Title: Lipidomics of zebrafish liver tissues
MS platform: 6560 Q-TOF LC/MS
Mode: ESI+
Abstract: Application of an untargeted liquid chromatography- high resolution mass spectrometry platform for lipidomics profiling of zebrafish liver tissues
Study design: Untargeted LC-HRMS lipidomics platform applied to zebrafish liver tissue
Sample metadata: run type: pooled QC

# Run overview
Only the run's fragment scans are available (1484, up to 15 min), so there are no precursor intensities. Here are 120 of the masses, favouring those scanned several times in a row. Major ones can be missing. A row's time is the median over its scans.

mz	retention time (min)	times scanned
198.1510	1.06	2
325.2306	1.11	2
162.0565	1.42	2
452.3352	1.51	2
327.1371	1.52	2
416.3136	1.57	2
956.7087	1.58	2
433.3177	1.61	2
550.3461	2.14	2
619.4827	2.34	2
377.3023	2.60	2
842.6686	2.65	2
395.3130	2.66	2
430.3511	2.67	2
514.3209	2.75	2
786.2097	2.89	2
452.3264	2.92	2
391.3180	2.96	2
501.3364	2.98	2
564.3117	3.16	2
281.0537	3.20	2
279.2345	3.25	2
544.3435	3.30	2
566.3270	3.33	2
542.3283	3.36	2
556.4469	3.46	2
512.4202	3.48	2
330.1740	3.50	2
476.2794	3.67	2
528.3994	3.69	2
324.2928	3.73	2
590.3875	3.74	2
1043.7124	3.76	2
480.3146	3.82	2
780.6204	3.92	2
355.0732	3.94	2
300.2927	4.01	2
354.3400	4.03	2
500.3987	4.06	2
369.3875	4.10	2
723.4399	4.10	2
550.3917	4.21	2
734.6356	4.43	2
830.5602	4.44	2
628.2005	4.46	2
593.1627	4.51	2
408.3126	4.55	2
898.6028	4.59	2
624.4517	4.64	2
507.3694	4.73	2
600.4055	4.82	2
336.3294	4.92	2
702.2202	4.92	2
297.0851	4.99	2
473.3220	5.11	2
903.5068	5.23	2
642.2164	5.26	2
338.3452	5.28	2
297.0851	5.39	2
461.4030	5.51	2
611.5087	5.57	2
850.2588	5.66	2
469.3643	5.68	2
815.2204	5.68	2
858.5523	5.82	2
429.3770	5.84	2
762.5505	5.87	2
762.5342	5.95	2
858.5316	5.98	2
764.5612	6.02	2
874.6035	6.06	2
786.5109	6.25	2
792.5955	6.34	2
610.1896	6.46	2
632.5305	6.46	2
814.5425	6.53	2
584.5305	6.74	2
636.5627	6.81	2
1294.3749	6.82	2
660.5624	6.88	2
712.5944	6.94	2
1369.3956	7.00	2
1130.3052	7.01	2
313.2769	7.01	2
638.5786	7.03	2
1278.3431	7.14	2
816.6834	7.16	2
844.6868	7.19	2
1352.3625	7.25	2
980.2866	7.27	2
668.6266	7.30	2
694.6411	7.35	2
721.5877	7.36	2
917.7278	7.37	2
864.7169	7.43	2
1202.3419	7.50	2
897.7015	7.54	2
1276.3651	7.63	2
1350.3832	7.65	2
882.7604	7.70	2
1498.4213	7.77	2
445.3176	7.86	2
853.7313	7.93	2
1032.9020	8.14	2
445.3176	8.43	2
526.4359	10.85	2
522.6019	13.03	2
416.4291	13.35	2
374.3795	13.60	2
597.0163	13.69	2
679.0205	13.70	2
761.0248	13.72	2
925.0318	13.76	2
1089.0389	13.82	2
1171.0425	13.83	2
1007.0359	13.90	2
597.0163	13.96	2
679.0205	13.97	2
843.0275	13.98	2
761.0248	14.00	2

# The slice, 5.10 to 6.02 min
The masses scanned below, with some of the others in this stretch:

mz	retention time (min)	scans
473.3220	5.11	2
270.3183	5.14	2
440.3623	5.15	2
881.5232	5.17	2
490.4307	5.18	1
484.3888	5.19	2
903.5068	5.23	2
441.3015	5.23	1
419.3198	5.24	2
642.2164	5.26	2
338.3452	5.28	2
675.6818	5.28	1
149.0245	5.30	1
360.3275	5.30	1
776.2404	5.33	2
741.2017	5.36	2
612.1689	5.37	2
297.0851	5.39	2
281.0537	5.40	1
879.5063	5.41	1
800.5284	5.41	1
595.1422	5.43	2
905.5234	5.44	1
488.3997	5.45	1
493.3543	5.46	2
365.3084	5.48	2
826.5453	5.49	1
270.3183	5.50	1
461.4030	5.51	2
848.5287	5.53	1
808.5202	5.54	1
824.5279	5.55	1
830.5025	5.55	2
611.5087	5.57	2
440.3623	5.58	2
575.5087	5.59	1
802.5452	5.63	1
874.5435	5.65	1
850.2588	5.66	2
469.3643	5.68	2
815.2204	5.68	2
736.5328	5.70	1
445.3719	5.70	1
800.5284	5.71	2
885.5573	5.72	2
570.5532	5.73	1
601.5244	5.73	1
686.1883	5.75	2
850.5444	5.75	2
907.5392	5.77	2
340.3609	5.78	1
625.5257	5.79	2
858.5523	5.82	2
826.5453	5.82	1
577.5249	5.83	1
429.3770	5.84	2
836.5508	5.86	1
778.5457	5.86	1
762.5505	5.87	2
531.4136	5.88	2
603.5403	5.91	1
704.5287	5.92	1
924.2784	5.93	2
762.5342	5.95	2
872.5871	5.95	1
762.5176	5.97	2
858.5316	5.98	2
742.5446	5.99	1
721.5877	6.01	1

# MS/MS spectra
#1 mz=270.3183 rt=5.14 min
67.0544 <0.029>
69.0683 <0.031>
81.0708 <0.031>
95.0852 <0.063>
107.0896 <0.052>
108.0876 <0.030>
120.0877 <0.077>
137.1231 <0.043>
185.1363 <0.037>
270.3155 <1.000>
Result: Ion formula C18H40N+; adduct and structure open. A better scan would help confirm this.

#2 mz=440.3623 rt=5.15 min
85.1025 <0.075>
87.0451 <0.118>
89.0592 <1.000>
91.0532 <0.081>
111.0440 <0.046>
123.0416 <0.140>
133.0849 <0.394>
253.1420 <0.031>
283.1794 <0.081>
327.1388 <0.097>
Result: Tentatively CCCCCCCCCCOCCOCCOCCOCCOCCOCCO or a related isomer (C22H46O7, [M+NH4]+). A better scan would help confirm this.
Peaks:
- 89.0592 = C4H9O2+
- 91.0532 = C7H7+
- 111.0440 = C6H7O2+
- 133.0849 = C6H13O3+

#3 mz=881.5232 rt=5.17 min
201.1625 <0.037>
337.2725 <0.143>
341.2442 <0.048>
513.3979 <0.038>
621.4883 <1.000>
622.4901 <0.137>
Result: Ion formula C47H78O13P+; adduct and structure open.

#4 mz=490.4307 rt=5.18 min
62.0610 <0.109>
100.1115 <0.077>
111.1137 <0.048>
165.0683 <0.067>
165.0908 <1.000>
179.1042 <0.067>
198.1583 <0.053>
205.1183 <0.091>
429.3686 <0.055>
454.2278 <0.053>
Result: Low-mass fragments fit 165.0908 C10H13O2+, 100.1115 C6H14N+. Candidate ion formulas, none certain: C31H56NO3+ 0.32. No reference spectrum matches.

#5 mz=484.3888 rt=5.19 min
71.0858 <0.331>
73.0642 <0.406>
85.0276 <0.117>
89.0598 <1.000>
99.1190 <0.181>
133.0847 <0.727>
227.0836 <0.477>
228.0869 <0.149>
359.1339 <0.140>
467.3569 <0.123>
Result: Likely formula C24H50O8 ([M+NH4]+, ion C24H54NO8+). Class: Organooxygen compounds. A better scan would help confirm this.
Candidates for C24H50O8 [M+NH4]+, with the chance of each:
- CCCCCCCCCCOCCOCCOCCOCCOCCOCCOCCO (42%)
- CCCCCC(CCC)COCCOCCOCCOCCOCCOCCOCCO (6%)
- CC(C)CCCCCCCOCCOCCOCCOCCOCCOCCOCCO (3%)
- other (49%)
Peaks:
- 71.0858 = C5H11+
- 73.0642 = C4H9O+
- 85.0276 = C4H5O2+
- 89.0598 = C4H9O2+
- 133.0847 = C6H13O3+
- 467.3569 = C24H51O8+ (NH3 lost)

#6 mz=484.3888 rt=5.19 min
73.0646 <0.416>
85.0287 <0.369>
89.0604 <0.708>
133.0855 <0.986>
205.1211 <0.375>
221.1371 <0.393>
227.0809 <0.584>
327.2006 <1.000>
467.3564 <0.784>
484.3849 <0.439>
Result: Ion formula C24H54NO8+; adduct and structure open. Class: Organooxygen compounds.
Peaks:
- 73.0646 = C4H9O+
- 85.0287 = C4H5O2+
- 89.0604 = C4H9O2+
- 133.0855 = C6H13O3+
- 205.1211 = C13H17O2+
- 221.1371 = C10H21O5+
- 327.2006 = C14H31O8+
- 467.3564 = C24H51O8+ (NH3 lost)
- 484.3849 = precursor

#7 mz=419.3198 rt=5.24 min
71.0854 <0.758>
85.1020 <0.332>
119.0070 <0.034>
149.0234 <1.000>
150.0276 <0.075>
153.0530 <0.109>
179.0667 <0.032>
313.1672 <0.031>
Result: [M+H]+ of C26H42O4; probably Diisononyl phthalate, CC(C)CCCCCCOC(=O)c1ccccc1C(=O)OCCCCCCC(C)C or a near isomer. A better scan would help confirm this.
Candidates for C26H42O4 [M+H]+, with the chance of each:
- Diisononyl phthalate, CC(C)CCCCCCOC(=O)c1ccccc1C(=O)OCCCCCCC(C)C (37%)
- Bis(3,5,5-trimethylhexyl) phthalate, CC(CCOC(=O)c1ccccc1C(=O)OCCC(C)CC(C)(C)C)CC(C)(C)C (8%)
- bis(2,4-dimethylheptyl) benzene-1,2-dicarboxylate, CCCC(C)CC(C)COC(=O)c1ccccc1C(=O)OCC(C)CC(C)CCC (4%)
- Dinonyl phthalate, CCCCCCCCCOC(=O)c1ccccc1C(=O)OCCCCCCCCC (3%)
- other (48%)
Peaks:
- 71.0854 = C5H11+
- 149.0234 = C8H5O3+

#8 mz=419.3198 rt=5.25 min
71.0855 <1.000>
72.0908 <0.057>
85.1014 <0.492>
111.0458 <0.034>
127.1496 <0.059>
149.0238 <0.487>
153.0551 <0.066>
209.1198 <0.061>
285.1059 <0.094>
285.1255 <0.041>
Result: [M+H]+ of C26H42O4; probably Diisononyl phthalate, CC(C)CCCCCCOC(=O)c1ccccc1C(=O)OCCCCCCC(C)C or a near isomer. Class: Benzene and substituted derivatives.
Candidates for C26H42O4 [M+H]+, with the chance of each:
- Diisononyl phthalate, CC(C)CCCCCCOC(=O)c1ccccc1C(=O)OCCCCCCC(C)C (40%)
- Bis(3,5,5-trimethylhexyl) phthalate, CC(CCOC(=O)c1ccccc1C(=O)OCCC(C)CC(C)(C)C)CC(C)(C)C (9%)
- bis(2,4-dimethylheptyl) benzene-1,2-dicarboxylate, CCCC(C)CC(C)COC(=O)c1ccccc1C(=O)OCC(C)CC(C)CCC (5%)
- Dinonyl phthalate, CCCCCCCCCOC(=O)c1ccccc1C(=O)OCCCCCCCCC (4%)
- other (42%)
Peaks:
- 71.0855 = C5H11+
- 85.1014 = C6H13+
- 149.0238 = C8H5O3+
- 153.0551 = C8H9O3+

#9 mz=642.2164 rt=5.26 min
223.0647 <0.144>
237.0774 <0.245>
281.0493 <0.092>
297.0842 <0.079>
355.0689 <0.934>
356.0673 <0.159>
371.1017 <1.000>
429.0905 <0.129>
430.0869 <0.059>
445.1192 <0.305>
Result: Reads as siloxane background ion.

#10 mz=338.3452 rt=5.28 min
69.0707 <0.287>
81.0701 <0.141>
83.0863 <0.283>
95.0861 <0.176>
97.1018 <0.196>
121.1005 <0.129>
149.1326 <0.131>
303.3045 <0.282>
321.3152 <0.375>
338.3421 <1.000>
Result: Tentatively the lipid FA 22:1 amide (C22H43NO, [M+H]+).
Peaks:
- 69.0707 = C5H9+
- 81.0701 = C6H9+
- 83.0863 = C6H11+
- 95.0861 = C7H11+
- 97.1018 = C7H13+
- 121.1005 = C9H13+
- 149.1326 = C11H17+
- 303.3045 = C22H39+ (H2O + NH3 lost)
- 321.3152 = C22H41O+ (NH3 lost)
- 338.3421 = precursor

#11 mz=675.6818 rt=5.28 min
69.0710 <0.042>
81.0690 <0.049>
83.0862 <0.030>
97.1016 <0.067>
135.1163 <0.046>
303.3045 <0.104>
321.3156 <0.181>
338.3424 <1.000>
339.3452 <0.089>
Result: Appears at about the same time as scan 10, and the two masses fit one molecule, C22H43NO, as [M+H]+ there and [2M+H]+ here. That would make the ion C44H87N2O2+.

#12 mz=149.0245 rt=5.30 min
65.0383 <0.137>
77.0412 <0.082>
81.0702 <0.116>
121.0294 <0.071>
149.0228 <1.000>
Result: Ion formula C8H5O3+; adduct and structure open.

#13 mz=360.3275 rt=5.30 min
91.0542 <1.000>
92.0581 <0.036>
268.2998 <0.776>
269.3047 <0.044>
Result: Comes out with scan 10, and together they fit one molecule, C22H43NO, as [M+H]+ there and [M+Na]+ here. Tentatively the lipid FA 22:1 amide (C22H43NO, [M+Na]+). Another ion of the same compound would help confirm this.
Peaks:
- 91.0542 = C7H7+
- 268.2998 = C18H38N+ (C4H5NaO lost)

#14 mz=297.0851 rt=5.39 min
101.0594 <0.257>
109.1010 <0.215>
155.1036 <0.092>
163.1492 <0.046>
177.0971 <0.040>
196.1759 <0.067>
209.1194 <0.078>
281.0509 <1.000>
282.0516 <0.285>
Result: [M+Na]+ of C12H13F3N2O2; best candidate, uncertain: Fluzinamide, CNC(=O)N1CC(Oc2cccc(C(F)(F)F)c2)C1.
Candidates for C12H13F3N2O2 [M+Na]+, with the chance of each:
- Fluzinamide, CNC(=O)N1CC(Oc2cccc(C(F)(F)F)c2)C1 (64%)
- other (36%)
Peaks:
- 101.0594 = C5H9O2+
- 109.1010 = C8H13+
- 281.0509 = C11H9F3N2NaO2+ (CH4 lost)

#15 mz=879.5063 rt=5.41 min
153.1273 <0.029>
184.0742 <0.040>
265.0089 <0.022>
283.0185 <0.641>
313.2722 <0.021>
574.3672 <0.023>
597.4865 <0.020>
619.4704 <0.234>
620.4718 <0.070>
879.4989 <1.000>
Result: Lipid PI 36:5 (C45H77O13P, [M+Na]+); chains and positions are not fixed.
Peaks:
- 153.1273 = C10H17O+
- 283.0185 = C6H13NaO9P+
- 619.4704 = C41H63O4+
- 879.4989 = precursor

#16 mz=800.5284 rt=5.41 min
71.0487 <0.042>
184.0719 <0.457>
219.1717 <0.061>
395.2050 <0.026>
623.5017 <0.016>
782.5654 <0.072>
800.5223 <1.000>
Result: Level 3: PC 38:9 | C46H74NO8P | [M+H]+.
Peaks:
- 71.0487 = C4H7O+
- 184.0719 = C5H15NO4P+
- 800.5223 = precursor

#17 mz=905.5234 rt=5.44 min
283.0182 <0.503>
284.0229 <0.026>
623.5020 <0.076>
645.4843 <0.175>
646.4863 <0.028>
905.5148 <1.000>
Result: Lipid PI 38:6 (C47H79O13P, [M+Na]+); chains and positions are not fixed.
Peaks:
- 283.0182 = C6H13NaO9P+
- 623.5020 = C41H67O4+
- 905.5148 = precursor

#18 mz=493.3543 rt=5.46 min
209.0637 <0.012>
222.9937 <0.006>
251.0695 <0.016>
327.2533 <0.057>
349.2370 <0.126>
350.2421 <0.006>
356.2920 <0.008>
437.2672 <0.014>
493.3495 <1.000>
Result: Ion formula C27H50NaO6+; adduct and structure open. A better scan would help confirm this.

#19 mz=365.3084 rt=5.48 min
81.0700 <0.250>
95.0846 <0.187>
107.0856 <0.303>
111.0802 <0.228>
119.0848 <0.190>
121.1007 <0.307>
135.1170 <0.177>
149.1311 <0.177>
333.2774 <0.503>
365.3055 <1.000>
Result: Ion formula C23H41O3+; adduct and structure open.
Peaks:
- 81.0700 = C6H9+
- 95.0846 = C7H11+
- 107.0856 = C8H11+
- 111.0802 = C7H11O+
- 119.0848 = C9H11+
- 121.1007 = C9H13+
- 135.1170 = C10H15+
- 333.2774 = C22H37O2+ (CH4O lost)
- 365.3055 = precursor

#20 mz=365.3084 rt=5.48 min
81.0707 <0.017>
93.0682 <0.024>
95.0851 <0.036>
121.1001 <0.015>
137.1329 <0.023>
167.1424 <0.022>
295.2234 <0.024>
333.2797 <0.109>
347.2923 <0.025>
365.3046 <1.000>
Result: Ion formula C23H41O3+; adduct and structure open.

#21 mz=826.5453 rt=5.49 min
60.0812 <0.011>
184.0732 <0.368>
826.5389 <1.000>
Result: Lipid: PC 40:10 (C48H76NO8P, [M+H]+).
Peaks:
- 184.0732 = C5H15NO4P+
- 826.5389 = precursor

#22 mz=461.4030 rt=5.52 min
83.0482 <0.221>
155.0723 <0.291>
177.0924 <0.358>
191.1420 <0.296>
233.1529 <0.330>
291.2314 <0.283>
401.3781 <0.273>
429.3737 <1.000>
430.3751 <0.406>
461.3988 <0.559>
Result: Ion formula C30H53O3+; adduct and structure open.

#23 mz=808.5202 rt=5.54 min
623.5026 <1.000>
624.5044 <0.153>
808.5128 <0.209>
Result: Ion formula C44H75NO10P+; adduct and structure open. Class: Glycerophospholipids.
Peaks:
- 623.5026 = C41H67O4+
- 808.5128 = precursor

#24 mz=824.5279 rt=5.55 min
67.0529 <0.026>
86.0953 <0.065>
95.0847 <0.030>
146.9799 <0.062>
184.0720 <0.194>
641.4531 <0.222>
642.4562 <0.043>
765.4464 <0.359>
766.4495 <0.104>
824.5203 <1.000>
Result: Likely formula C46H76NO8P ([M+Na]+, ion C46H76NNaO8P+). Class: Glycerophospholipids.
Peaks:
- 86.0953 = C5H12N+
- 95.0847 = C7H11+
- 765.4464 = C43H67NaO8P+ (C3H9N lost)
- 824.5203 = precursor

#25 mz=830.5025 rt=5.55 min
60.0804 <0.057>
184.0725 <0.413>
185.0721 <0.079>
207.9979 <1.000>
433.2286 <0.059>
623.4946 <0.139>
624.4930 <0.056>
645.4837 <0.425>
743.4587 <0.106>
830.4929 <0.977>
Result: Likely formula C44H74NO10P ([M+Na]+, ion C44H74NNaO10P+). Class: Glycerophospholipids.
Peaks:
- 60.0804 = C3H10N+
- 207.9979 = C3H8NNaO6P+
- 830.4929 = precursor

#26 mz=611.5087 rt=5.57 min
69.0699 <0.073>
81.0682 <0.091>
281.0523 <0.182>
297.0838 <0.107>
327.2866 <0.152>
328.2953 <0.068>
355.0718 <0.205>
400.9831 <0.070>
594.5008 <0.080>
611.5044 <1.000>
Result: Low-mass fragments fit 69.0699 C5H9+. No formula scored well. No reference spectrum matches.

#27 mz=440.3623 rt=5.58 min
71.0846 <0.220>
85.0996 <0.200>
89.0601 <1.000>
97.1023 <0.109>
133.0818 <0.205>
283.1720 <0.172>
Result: Likely formula C22H46O7 ([M+NH4]+, ion C22H50NO7+). Class: Organooxygen compounds. A better scan would help confirm this.
Candidates for C22H46O7 [M+NH4]+, with the chance of each:
- CCCCCCCCC(C)OCCOCCOCCOCCOCCOCCO (in silico) (8%)
- CCCCCCCCCCOCCOCCOCCOCCOCCOCCO (7%)
- CCCCCCC(CCC)OCCOCCOCCOCCOCCOCCO (4%)
- CCCCCC(CCCC)OCCOCCOCCOCCOCCOCCO (3%)
- other (78%)
Peaks:
- 71.0846 = C5H11+
- 89.0601 = C4H9O2+

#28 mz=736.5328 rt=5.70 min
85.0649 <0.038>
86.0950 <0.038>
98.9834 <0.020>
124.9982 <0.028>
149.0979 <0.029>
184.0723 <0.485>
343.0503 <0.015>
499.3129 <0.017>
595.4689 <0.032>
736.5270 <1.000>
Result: [M+H]+ of PC O-34:6, C42H74NO7P (rule-based lipid annotation).
Peaks:
- 85.0649 = C5H9O+
- 98.9834 = H4O4P+
- 184.0723 = C5H15NO4P+
- 736.5270 = precursor

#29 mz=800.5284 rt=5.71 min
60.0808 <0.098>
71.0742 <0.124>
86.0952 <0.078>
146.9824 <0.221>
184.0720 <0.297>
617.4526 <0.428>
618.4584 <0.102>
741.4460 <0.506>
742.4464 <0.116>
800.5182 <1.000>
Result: Tentatively the lipid PC 36:6 (C44H76NO8P, [M+Na]+).
Peaks:
- 60.0808 = C3H10N+
- 146.9824 = C2H5NaO4P+
- 741.4460 = C41H67NaO8P+ (C3H9N lost)
- 800.5182 = precursor

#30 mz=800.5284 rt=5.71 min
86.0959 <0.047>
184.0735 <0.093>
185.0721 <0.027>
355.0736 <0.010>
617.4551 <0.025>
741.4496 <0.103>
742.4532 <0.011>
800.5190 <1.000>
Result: Best ion formula, uncertain: C44H76NNaO8P+.
Peaks:
- 86.0959 = C5H12N+
- 617.4551 = C41H61O4+
- 800.5190 = precursor

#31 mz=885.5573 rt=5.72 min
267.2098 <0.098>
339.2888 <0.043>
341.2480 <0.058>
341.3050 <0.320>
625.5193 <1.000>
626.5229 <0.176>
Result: Likely formula C47H81O13P ([M+H]+, ion C47H82O13P+). Class: Glycerophospholipids.
Peaks:
- 267.2098 = C20H27+
- 339.2888 = C21H39O3+
- 341.3050 = C21H41O3+
- 625.5193 = C41H69O4+

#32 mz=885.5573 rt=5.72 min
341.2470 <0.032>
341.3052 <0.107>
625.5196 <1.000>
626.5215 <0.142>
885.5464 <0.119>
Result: Ion formula C47H82O13P+; adduct and structure open.

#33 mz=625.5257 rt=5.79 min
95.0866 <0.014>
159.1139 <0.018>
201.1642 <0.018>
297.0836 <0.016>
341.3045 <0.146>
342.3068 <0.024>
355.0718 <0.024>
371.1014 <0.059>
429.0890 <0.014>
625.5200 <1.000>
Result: Best ion formula, uncertain: C41H69O4+. A better scan would help confirm this.
Peaks:
- 201.1642 = C15H21+
- 341.3045 = C21H41O3+
- 625.5200 = precursor

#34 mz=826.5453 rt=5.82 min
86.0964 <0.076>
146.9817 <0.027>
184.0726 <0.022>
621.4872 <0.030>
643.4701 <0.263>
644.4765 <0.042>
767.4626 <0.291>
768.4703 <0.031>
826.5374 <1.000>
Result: Likely formula C46H78NO8P ([M+Na]+, ion C46H78NNaO8P+). Class: Glycerophospholipids.
Peaks:
- 86.0964 = C5H12N+
- 146.9817 = C2H5NaO4P+
- 621.4872 = C41H65O4+
- 644.4765 = C37H68NNaO4P+
- 767.4626 = C43H69NaO8P+ (C3H9N lost)
- 768.4703 = C43H70NaO8P+•
- 826.5374 = precursor

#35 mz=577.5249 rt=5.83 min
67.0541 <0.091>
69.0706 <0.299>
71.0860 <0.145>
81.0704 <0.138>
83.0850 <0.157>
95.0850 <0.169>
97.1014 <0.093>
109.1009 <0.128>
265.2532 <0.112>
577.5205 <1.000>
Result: Best ion formula, uncertain: C37H69O4+.
Peaks:
- 67.0541 = C5H7+
- 69.0706 = C5H9+
- 71.0860 = C5H11+
- 81.0704 = C6H9+
- 83.0850 = C6H11+
- 95.0850 = C7H11+
- 97.1014 = C7H13+
- 109.1009 = C8H13+
- 577.5205 = precursor

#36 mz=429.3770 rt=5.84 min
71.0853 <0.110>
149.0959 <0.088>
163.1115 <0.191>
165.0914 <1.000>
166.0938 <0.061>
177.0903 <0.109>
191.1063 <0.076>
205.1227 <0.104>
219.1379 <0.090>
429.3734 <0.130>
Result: Ion formula C29H49O2+; adduct and structure open. Class: Prenol lipids.
Candidates, with the chance of each:
- Cc1c(C)c2c(c(C)c1O)C=CC(C)(CCCC(C)CCCC(C)CCCC(C)C)O2 as [M+H]+ (12%)
- Tocopherylquinone, CC1=C(C)C(=O)C(CCC(C)(O)CCCC(C)CCCC(C)CCCC(C)C)=C(C)C1=O as [M+H-H2O]+ (9%)
- Cc1c(C)c2c(c(C)c1O)CCC(C)(CCCC(C)CCCC(C)CCCC(C)(C)O)O2 as [M+H-H2O]+ (4%)
- 13-hydroxy-alpha-tocopherol, Cc1c(C)c2c(c(C)c1O)CCC(C)(CCCC(C)CCCC(C)CCCC(C)CO)O2 as [M+H-H2O]+ (3%)
- other (72%)
Peaks:
- 71.0853 = C5H11+
- 149.0959 = C10H13O+
- 163.1115 = C11H15O+
- 165.0914 = C10H13O2+
- 177.0903 = C11H13O2+
- 191.1063 = C12H15O2+
- 205.1227 = C13H17O2+
- 219.1379 = C14H19O2+
- 429.3734 = precursor

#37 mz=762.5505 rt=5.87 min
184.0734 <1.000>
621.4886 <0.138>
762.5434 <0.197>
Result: Lipid: PC O-36:7 (C44H76NO7P, [M+H]+).
Peaks:
- 184.0734 = C5H15NO4P+
- 762.5434 = precursor

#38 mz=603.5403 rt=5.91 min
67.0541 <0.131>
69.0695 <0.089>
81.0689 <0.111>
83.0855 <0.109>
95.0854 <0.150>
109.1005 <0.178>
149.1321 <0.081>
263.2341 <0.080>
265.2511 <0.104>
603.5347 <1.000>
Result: Ion formula C39H71O4+; adduct and structure open.
Peaks:
- 67.0541 = C5H7+
- 69.0695 = C5H9+
- 81.0689 = C6H9+
- 83.0855 = C6H11+
- 95.0854 = C7H11+
- 109.1005 = C8H13+
- 149.1321 = C11H17+
- 265.2511 = C18H33O+
- 603.5347 = precursor

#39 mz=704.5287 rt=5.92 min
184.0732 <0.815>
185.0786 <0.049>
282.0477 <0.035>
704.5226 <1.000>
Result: Lipid: PC 30:1 (C38H74NO8P, [M+H]+).
Peaks:
- 184.0732 = C5H15NO4P+
- 704.5226 = precursor

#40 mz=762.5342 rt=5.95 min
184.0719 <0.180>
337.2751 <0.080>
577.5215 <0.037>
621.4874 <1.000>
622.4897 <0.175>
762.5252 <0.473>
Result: Likely formula C40H76NO10P ([M+H]+, ion C40H77NO10P+).
Peaks:
- 621.4874 = C37H68NO4P+•
- 762.5252 = precursor

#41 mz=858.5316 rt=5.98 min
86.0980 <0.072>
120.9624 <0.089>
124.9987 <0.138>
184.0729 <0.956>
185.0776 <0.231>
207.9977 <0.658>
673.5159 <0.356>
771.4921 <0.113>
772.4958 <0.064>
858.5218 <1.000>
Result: Ion formula C46H78NNaO10P+; adduct and structure open. Class: Glycerophospholipids.
Peaks:
- 207.9977 = C3H8NNaO6P+
- 858.5218 = precursor

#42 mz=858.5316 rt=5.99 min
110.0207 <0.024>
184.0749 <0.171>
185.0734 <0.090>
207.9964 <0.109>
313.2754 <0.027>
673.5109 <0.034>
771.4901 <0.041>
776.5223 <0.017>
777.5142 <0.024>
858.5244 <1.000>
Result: Ion formula C46H78NNaO10P+; adduct and structure open. Class: Glycerophospholipids. A better scan would help confirm this.
Peaks:
- 110.0207 = C3H5NNaO2+
- 184.0749 = C12H10NO+
- 313.2754 = C22H35N+•
- 776.5223 = C44H75NO8P+ (C2H3NaO2 lost)
- 858.5244 = precursor

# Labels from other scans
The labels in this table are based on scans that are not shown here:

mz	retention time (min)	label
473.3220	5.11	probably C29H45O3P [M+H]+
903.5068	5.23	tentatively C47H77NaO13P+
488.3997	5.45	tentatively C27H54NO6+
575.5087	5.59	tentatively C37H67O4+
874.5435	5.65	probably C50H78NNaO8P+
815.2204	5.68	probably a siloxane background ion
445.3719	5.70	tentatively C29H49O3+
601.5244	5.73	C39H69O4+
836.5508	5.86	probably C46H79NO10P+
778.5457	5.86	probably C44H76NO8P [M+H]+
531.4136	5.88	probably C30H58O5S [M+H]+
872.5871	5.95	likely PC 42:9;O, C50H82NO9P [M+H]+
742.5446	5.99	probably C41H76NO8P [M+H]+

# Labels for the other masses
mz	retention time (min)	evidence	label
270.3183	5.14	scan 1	probably C18H40N+
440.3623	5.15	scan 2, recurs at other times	tentatively CCCCCCCCCCOCCOCCOCCOCCOCCOCCO or an isomer, C22H46O7 [M+NH4]+, usually a lab contaminant (perhaps background, or a peak's tail)
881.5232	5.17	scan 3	probably C47H78O13P+
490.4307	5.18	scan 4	unassigned
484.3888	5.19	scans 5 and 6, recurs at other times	probably C24H50O8 [M+NH4]+ (perhaps background, or a peak's tail)
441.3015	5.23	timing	probably [M+Na]+ of the molecule that gives 419.3198 (likely Diisononyl phthalate or an isomer), usually a lab contaminant
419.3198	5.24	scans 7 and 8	likely Diisononyl phthalate or an isomer, C26H42O4 [M+H]+, usually a lab contaminant
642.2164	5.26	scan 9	probably a siloxane background ion
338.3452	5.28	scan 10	tentatively FA 22:1 amide, C22H43NO [M+H]+, usually a lab contaminant
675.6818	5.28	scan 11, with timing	probably [2M+H]+ of the molecule that gives 338.3452 (tentatively FA 22:1 amide), usually a lab contaminant
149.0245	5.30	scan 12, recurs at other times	probably C8H5O3+ (perhaps background, or a peak's tail)
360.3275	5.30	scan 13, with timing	probably [M+Na]+ of the molecule that gives 338.3452 (tentatively FA 22:1 amide), usually a lab contaminant
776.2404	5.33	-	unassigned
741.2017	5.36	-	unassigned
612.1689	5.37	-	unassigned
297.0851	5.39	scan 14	tentatively Fluzinamide, C12H13F3N2O2 [M+Na]+
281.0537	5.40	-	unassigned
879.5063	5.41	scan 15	PI 36:5, C45H77O13P [M+Na]+
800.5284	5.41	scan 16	PC 38:9, C46H74NO8P [M+H]+
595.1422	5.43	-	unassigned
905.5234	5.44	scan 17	PI 38:6, C47H79O13P [M+Na]+
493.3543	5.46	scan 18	probably C27H50NaO6+
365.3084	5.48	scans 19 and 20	C23H41O3+
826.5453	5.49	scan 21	PC 40:10, C48H76NO8P [M+H]+
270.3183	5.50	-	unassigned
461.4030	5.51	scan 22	probably C30H53O3+
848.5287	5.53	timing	probably [M+Na]+ of the molecule that gives 826.5453 (PC 40:10)
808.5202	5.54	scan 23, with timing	probably [M+H]+ of the molecule that gives 830.5025 (C44H74NO10P)
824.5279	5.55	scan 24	probably C46H76NO8P [M+Na]+
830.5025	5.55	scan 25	probably C44H74NO10P [M+Na]+
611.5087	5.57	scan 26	unassigned
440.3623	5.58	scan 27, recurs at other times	probably C22H46O7 [M+NH4]+ (perhaps background, or a peak's tail)
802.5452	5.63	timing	probably [M+H]+ of the molecule that gives 824.5279 (C46H76NO8P)
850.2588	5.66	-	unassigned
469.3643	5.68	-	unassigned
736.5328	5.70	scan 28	PC O-34:6, C42H74NO7P [M+H]+
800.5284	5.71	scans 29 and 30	tentatively PC 36:6, C44H76NO8P [M+Na]+
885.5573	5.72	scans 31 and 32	probably C47H81O13P [M+H]+
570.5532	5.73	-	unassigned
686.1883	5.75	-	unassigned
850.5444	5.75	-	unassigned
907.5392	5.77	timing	probably [M+Na]+ of the molecule that gives 885.5573 (C47H81O13P)
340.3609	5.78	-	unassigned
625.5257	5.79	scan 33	tentatively C41H69O4+
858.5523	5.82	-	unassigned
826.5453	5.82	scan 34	probably C46H78NO8P [M+Na]+
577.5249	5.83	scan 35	tentatively C37H69O4+
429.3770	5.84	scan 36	C29H49O2+
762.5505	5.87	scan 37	PC O-36:7, C44H76NO7P [M+H]+
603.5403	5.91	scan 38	C39H71O4+
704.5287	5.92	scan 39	PC 30:1, C38H74NO8P [M+H]+
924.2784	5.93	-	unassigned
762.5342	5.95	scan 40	probably C40H76NO10P [M+H]+
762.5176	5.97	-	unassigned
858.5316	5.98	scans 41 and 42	C46H78NNaO10P+
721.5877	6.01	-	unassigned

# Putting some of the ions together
- At 5.24 min, 2 masses probably come from one molecule, likely Diisononyl phthalate or an isomer (C26H42O4), usually a lab contaminant: 419.3198 [M+H]+ and 441.3015 [M+Na]+.
- At 5.28 min, 3 masses probably come from one molecule, tentatively FA 22:1 amide (C22H43NO), usually a lab contaminant: 338.3452 [M+H]+, 360.3275 [M+Na]+ and 675.6818 [2M+H]+.
- At 5.49 min, 2 masses probably come from one molecule, PC 40:10 (C48H76NO8P): 826.5453 [M+H]+ and 848.5287 [M+Na]+.
- At 5.55 min, 2 masses probably come from one molecule, C46H76NO8P: 824.5279 [M+Na]+ and 802.5452 [M+H]+.
- At 5.55 min, 2 masses probably come from one molecule, C44H74NO10P: 830.5025 [M+Na]+ and 808.5202 [M+H]+.
- At 5.72 min, 2 masses probably come from one molecule, C47H81O13P: 885.5573 [M+H]+ and 907.5392 [M+Na]+.